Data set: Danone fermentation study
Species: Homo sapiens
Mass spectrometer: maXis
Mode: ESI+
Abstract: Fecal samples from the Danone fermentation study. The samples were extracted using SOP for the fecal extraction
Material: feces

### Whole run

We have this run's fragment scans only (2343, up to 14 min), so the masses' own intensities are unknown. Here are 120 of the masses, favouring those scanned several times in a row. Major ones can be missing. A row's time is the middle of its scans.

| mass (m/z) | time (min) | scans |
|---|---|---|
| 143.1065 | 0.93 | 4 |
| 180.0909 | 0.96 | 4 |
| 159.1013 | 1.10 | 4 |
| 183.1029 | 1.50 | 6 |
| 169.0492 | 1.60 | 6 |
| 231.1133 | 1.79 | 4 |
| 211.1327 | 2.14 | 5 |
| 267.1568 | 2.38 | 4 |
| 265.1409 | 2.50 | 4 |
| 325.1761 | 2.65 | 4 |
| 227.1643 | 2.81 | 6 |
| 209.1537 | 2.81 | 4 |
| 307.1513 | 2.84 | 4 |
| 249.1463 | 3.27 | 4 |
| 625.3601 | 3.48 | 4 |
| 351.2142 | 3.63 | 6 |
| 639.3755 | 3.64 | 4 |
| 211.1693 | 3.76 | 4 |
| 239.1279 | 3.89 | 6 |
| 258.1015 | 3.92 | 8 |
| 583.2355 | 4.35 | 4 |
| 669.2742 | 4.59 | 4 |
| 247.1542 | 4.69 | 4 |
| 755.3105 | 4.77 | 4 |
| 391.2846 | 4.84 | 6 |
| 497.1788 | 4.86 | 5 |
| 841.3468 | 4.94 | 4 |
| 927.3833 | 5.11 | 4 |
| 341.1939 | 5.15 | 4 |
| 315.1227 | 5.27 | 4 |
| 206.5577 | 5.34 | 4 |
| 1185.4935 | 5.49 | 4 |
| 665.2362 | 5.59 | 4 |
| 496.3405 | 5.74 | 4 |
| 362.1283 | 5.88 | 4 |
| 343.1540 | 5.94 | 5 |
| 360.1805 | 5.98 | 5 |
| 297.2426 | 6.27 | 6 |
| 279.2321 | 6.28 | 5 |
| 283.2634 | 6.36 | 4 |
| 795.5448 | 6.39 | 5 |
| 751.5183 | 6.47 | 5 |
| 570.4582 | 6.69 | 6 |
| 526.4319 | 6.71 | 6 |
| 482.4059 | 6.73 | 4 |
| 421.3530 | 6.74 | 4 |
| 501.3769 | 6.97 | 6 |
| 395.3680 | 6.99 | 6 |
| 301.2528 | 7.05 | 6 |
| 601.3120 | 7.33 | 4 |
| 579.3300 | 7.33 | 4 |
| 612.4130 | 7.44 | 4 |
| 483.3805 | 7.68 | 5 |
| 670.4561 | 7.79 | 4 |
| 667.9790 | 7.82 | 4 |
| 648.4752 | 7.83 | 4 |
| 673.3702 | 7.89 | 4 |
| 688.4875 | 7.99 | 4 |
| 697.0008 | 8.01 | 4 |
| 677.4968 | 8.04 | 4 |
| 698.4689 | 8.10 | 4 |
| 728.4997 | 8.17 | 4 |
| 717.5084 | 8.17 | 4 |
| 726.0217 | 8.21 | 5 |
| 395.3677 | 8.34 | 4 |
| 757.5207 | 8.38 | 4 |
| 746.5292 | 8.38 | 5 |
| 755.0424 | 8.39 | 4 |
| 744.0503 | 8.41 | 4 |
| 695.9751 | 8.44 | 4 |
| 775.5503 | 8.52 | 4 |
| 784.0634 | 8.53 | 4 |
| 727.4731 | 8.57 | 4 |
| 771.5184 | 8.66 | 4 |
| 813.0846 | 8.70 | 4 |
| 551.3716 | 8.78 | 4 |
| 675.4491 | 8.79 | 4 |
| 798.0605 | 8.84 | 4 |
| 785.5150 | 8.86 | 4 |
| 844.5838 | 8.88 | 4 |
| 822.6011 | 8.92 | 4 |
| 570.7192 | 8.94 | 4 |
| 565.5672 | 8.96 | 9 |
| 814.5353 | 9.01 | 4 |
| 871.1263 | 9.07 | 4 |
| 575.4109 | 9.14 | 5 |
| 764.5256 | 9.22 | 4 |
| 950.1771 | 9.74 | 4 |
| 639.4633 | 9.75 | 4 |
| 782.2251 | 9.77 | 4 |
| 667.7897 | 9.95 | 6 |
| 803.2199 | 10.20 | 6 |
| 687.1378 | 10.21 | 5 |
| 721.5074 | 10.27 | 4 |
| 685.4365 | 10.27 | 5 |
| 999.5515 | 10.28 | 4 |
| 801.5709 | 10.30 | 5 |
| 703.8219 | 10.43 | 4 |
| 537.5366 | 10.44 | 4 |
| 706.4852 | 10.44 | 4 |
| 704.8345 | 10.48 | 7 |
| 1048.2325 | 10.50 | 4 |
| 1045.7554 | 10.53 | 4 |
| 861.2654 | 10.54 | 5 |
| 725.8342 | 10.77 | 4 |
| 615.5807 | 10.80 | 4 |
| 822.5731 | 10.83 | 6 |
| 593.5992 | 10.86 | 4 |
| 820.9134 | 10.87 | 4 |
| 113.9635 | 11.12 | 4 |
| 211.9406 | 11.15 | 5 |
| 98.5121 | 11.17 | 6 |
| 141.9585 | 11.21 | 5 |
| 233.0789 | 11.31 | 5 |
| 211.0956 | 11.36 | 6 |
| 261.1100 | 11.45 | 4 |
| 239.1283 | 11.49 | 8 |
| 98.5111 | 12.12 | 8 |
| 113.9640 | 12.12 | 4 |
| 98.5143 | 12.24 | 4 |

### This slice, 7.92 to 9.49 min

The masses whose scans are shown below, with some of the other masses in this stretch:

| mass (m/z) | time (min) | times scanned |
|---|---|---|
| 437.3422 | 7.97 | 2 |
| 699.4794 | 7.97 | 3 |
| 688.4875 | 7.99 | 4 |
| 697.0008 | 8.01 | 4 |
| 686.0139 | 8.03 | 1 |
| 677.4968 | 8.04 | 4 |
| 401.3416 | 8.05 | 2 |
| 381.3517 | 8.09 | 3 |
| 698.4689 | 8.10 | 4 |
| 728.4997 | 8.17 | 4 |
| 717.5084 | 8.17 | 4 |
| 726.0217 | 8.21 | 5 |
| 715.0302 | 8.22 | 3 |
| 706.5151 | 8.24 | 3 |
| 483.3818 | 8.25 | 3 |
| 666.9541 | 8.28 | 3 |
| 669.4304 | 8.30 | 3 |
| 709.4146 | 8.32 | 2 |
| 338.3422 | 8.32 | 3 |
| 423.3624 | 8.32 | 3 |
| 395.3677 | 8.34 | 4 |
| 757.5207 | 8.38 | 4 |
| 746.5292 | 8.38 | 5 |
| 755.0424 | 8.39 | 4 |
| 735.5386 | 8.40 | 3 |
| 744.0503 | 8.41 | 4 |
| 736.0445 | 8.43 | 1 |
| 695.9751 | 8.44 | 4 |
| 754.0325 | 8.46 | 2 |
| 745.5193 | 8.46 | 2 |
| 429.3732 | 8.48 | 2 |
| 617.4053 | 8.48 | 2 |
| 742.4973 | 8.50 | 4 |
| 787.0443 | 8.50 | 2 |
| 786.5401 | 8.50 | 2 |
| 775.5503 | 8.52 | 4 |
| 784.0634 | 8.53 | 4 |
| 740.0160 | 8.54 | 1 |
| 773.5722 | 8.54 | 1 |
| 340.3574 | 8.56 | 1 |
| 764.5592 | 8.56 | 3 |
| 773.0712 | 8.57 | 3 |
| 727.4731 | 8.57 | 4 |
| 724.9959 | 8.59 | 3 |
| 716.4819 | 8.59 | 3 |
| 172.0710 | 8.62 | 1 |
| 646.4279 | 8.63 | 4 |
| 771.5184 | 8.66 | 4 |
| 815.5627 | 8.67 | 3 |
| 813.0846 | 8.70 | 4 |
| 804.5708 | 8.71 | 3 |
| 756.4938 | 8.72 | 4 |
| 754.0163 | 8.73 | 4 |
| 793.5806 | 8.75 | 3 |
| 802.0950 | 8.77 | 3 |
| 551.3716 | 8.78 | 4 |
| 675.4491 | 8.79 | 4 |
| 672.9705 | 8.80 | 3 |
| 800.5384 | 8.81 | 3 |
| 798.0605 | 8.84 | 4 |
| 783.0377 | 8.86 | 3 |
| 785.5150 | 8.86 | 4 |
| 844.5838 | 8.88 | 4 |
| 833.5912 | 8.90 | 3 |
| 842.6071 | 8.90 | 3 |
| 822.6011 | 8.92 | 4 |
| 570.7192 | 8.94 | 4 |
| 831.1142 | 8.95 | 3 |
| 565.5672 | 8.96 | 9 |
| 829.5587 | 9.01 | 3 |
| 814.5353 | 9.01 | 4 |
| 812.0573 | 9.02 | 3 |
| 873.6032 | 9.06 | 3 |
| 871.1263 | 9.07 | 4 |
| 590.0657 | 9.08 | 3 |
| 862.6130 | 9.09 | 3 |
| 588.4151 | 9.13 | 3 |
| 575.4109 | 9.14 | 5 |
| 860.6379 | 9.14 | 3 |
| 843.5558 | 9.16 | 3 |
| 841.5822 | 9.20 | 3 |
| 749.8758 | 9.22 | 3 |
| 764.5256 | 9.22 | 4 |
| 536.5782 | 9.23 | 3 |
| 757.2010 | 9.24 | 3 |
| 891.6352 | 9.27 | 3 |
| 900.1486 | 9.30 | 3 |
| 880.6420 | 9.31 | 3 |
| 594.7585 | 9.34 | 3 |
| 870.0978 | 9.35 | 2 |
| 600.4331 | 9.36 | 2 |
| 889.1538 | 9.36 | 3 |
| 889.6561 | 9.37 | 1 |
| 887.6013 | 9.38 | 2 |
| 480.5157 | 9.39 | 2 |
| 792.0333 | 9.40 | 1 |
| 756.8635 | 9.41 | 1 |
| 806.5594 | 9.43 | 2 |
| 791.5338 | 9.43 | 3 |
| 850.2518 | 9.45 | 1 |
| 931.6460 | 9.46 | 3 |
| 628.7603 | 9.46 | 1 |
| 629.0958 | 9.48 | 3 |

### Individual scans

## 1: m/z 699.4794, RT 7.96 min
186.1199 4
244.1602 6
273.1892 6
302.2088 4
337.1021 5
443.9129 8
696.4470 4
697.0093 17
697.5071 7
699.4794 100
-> Ion formula probably C40H68NaO8+. This ion alone may not settle the call.

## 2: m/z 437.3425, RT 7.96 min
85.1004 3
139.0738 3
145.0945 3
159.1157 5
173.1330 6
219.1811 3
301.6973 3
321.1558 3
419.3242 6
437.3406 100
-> Ion formula probably C30H45O2+.

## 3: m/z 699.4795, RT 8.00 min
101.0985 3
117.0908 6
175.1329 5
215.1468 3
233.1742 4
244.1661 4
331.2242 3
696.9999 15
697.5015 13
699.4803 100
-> Ion formula probably C40H68NaO8+. This ion alone may not settle the call.

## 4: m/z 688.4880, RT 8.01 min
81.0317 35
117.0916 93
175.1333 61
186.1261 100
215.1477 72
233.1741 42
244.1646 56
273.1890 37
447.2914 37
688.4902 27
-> Fragments with one fitting formula: 117.0916 C6H13O2+. No confident formula. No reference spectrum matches.

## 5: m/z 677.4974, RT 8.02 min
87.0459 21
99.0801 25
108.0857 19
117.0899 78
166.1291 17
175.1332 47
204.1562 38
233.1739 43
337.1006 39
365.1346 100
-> Ion formula probably C40H69O8+. This scan alone may not settle the call.

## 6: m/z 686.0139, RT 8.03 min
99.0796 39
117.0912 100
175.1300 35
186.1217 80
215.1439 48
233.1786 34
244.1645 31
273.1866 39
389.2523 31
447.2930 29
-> Fragments with one fitting formula: 117.0912 C6H13O2+. No confident formula. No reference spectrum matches.

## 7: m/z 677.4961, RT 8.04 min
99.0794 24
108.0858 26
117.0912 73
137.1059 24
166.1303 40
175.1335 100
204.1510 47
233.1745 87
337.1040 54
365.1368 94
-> Ion formula probably C40H69O8+. This scan alone may not settle the call. (p = 0.82).
Fragment ions: 99.0794 C6H11O+; 117.0912 C6H13O2+; 175.1335 C9H19O3+; 204.1510 C14H20O+•; 233.1745 C12H25O4+

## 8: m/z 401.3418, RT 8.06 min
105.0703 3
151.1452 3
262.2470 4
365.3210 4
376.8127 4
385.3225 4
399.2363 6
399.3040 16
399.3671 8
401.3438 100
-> Mass differences fit 2 H2O to 365.3210. Fragments with one fitting formula: 105.0703 C8H9+. No confident formula. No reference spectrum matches.

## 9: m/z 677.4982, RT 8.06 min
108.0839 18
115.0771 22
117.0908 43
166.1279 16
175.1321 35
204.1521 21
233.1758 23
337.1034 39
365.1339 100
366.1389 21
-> Ion formula probably C40H69O8+. This scan alone may not settle the call.

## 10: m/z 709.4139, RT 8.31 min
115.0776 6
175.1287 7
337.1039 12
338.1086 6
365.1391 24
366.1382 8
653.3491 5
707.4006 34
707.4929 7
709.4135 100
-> Formula only (level 4): C41H50F2N8O, [M+H]+.
Fragment ions: 175.1287 C10H17F2+; 337.1039 C24H14FO+; 365.1391 C23H17N4O+; 366.1382 C24H17FN3+; 653.3491 C37H43F2N8O+ (loss of C4H8); 709.4135 C41H51F2N8O+ precursor

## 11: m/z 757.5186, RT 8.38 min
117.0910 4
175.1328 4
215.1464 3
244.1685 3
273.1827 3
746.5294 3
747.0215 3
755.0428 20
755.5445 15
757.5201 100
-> Fragments with one fitting formula: 117.0910 C6H13O2+. No confident formula. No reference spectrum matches.

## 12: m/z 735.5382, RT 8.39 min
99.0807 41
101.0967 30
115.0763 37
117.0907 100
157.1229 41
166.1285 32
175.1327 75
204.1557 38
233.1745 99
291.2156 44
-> Fragments with one fitting formula: 157.1229 C9H17O2+, 101.0967 C6H13O+, 99.0807 C6H11O+. No confident formula. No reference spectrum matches.

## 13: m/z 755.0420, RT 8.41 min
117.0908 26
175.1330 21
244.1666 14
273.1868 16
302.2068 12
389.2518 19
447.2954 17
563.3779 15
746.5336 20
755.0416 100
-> No confident formula. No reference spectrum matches.

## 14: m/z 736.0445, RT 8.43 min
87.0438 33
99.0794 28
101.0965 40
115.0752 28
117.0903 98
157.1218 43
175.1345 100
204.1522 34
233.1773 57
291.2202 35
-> Fragments with one fitting formula: 101.0965 C6H13O+, 87.0438 C4H7O2+. No confident formula. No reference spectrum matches.

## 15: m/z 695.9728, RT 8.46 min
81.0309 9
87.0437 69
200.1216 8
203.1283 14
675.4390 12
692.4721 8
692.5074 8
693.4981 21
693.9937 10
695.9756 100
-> Fragments with one fitting formula: 87.0437 C4H7O2+. No confident formula. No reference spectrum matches.

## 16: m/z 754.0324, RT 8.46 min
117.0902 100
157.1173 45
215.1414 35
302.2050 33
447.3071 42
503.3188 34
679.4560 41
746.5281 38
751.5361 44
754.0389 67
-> No confident formula. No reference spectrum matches.

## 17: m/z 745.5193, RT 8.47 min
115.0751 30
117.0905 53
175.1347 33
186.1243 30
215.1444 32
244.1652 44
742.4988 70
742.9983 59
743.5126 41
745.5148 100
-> No confident formula. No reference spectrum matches.

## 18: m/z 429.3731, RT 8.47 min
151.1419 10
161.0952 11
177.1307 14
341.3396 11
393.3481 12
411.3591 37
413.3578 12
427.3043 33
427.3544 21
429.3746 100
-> Ion formula probably C29H49O2+.

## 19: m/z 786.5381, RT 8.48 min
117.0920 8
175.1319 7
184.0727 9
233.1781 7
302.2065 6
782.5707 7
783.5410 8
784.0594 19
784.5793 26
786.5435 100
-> Ion formula probably C46H77NO7P+. This scan alone may not settle the call.

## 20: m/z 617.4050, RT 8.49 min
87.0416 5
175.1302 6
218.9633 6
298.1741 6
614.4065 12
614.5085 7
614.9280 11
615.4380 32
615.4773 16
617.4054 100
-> Ion formula probably C36H57O8+. This scan alone may not settle the call.

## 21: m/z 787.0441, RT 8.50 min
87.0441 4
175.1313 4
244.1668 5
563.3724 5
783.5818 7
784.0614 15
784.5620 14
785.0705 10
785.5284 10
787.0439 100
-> Fragments with one fitting formula: 87.0441 C4H7O2+. No confident formula. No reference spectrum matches.

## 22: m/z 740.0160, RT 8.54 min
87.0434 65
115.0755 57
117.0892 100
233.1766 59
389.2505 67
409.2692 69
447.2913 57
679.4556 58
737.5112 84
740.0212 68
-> Fragments with one fitting formula: 115.0755 C6H11O2+, 87.0434 C4H7O2+. No confident formula. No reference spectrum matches.

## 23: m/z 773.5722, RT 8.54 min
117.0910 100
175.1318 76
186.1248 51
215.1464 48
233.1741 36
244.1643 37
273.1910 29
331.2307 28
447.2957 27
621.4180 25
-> Fragments with one fitting formula: 117.0910 C6H13O2+. No confident formula. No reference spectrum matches.

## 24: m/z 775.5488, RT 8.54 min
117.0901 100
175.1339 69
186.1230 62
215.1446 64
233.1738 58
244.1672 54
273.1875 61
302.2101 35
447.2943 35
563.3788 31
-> No confident formula. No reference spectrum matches.

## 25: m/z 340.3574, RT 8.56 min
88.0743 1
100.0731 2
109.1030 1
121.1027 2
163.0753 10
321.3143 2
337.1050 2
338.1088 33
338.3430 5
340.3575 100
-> Ion formula probably C22H46NO+. This scan alone may not settle the call.

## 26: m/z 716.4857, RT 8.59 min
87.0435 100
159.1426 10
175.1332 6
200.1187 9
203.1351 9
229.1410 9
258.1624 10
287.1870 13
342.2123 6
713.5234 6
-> A weak lead: PS O-32:3, C38H70NO9P, [M+H]+. (p = 0.58).
Fragment ions: 87.0435 C4H7O2+; 175.1332 C9H19O3+; 287.1870 C18H25NO2+•

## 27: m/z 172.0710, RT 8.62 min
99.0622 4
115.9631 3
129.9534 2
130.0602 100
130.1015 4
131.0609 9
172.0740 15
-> Ion C6H10N3O3+, likely [M+H]+ of C6H9N3O3; structure open. (p = 0.91).
Fragment ions: 130.0602 C4H8N3O2+ (loss of C2H2O)

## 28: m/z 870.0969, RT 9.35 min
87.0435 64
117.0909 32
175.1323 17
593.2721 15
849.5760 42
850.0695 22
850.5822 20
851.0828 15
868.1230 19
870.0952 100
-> Fragments with one fitting formula: 117.0909 C6H13O2+, 87.0435 C4H7O2+. No confident formula. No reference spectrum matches.

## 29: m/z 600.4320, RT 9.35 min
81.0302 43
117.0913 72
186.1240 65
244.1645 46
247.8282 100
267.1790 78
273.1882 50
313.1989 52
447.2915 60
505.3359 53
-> Fragments with one fitting formula: 117.0913 C6H13O2+. No confident formula. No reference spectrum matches.

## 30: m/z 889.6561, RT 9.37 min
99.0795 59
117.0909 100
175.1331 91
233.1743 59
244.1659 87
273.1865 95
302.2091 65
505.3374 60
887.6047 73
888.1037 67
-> Fragments with one fitting formula: 117.0909 C6H13O2+. No confident formula. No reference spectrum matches.

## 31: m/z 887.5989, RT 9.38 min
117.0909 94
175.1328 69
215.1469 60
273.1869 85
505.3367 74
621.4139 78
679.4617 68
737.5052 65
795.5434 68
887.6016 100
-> Fragments with one fitting formula: 117.0909 C6H13O2+. No confident formula. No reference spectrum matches.

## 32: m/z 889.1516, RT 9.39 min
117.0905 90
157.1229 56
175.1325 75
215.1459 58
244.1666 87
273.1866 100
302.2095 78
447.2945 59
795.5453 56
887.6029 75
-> Fragments with one fitting formula: 157.1229 C9H17O2+. No confident formula. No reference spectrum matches.

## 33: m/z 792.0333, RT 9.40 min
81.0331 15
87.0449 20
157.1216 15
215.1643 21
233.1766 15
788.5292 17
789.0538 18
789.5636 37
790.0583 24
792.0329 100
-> Fragments with one fitting formula: 87.0449 C4H7O2+. No confident formula. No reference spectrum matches.

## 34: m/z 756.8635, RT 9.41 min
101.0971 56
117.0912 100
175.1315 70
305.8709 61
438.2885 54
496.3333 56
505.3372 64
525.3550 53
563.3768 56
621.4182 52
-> Fragments with one fitting formula: 117.0912 C6H13O2+. No confident formula. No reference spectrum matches.

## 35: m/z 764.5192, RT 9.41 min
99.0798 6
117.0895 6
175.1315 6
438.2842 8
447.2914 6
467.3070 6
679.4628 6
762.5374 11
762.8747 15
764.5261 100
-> Ion formula probably C43H75NO8P+. This scan alone may not settle the call.

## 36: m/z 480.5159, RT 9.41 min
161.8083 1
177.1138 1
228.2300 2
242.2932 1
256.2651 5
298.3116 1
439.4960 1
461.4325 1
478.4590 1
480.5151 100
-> Ion formula probably C32H66NO+. This scan alone may not settle the call.

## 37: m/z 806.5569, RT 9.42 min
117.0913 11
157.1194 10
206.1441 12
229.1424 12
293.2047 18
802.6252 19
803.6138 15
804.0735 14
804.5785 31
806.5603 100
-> Fragments with one fitting formula: 117.0913 C6H13O2+. No confident formula. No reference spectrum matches.

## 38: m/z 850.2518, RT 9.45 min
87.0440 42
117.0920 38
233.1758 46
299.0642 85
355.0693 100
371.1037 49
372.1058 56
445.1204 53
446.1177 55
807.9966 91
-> Likely siloxane background ion. This scan alone may not settle the call. (p = 0.93)

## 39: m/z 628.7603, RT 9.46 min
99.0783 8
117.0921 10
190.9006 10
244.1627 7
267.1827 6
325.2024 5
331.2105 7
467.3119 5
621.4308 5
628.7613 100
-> Likely inorganic or metal-containing ion. This scan alone may not settle the call. (p = 0.74)

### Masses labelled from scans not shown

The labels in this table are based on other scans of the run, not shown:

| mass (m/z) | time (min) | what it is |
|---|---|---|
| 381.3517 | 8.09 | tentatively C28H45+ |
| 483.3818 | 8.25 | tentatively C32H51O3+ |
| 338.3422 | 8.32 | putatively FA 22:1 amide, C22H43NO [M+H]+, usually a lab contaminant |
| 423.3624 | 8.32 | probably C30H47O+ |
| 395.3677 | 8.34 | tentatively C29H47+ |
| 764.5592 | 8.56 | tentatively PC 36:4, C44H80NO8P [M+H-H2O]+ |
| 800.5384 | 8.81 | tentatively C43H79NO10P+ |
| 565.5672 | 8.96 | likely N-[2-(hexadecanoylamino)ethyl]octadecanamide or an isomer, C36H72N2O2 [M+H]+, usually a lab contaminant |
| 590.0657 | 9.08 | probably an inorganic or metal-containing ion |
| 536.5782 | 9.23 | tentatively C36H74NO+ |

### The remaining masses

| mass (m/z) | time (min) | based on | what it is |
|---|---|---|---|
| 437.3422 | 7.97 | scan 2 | tentatively C30H45O2+ |
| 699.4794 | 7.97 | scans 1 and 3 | tentatively C40H68NaO8+ |
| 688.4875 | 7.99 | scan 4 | unknown |
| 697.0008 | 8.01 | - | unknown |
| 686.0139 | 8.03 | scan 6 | unknown |
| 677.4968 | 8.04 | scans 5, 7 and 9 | tentatively C40H69O8+ |
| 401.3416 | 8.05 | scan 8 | unknown |
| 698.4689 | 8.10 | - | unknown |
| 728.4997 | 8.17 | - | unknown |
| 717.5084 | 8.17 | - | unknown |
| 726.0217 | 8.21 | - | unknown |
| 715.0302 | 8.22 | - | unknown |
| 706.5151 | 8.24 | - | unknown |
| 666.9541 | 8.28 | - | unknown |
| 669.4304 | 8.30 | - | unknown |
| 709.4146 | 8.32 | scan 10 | probably C41H50F2N8O [M+H]+ |
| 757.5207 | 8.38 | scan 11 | unknown |
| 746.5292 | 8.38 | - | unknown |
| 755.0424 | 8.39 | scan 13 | unknown |
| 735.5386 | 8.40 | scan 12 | unknown |
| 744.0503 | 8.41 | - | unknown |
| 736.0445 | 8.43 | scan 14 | unknown |
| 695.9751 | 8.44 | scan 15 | unknown |
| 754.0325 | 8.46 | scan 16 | unknown |
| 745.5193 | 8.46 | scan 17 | unknown |
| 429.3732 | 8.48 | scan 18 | tentatively C29H49O2+ |
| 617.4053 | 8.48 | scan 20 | tentatively C36H57O8+ |
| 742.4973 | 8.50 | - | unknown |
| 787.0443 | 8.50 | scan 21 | unknown |
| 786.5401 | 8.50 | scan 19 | tentatively C46H77NO7P+ |
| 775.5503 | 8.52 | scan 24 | unknown |
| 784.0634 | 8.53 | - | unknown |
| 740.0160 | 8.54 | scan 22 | unknown |
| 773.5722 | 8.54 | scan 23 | unknown |
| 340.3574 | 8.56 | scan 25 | tentatively C22H46NO+ |
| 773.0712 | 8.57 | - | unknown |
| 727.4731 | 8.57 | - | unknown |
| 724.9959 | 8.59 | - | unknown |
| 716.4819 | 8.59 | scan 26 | tentatively PS O-32:3, C38H70NO9P [M+H]+ |
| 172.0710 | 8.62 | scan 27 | probably C6H9N3O3 [M+H]+ |
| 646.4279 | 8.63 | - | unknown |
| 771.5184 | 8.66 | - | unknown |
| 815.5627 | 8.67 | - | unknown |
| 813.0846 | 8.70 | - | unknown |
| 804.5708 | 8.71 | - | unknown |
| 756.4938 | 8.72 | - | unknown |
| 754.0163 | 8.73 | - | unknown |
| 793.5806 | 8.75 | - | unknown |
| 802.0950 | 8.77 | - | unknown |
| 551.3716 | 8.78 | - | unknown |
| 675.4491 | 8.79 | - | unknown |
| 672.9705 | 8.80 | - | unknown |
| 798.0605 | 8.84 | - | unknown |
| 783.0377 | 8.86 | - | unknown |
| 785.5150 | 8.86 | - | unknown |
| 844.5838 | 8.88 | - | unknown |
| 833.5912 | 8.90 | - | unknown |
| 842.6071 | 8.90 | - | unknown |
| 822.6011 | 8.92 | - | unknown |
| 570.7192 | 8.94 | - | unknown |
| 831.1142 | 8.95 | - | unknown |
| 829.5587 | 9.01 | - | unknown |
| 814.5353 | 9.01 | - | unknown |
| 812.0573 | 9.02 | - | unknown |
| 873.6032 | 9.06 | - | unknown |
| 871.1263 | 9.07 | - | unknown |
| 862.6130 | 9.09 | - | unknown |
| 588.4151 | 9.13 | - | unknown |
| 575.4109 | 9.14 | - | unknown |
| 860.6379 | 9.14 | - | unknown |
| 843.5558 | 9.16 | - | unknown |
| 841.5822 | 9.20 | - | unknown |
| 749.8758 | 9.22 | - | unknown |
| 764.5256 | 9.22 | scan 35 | tentatively C43H75NO8P+ |
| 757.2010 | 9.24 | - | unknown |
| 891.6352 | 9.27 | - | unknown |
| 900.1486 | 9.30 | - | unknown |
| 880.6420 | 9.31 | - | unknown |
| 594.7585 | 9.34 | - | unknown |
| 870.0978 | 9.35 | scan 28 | unknown |
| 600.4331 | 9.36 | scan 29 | unknown |
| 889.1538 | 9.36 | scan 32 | unknown |
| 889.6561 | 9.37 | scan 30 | unknown |
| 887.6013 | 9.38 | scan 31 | unknown |
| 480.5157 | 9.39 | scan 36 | tentatively C32H66NO+ |
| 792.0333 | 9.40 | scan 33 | unknown |
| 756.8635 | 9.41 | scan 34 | unknown |
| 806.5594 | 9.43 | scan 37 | unknown |
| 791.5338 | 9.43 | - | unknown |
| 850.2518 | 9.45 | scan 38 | probably a siloxane background ion |
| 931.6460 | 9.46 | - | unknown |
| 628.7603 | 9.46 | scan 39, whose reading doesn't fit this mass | unknown |
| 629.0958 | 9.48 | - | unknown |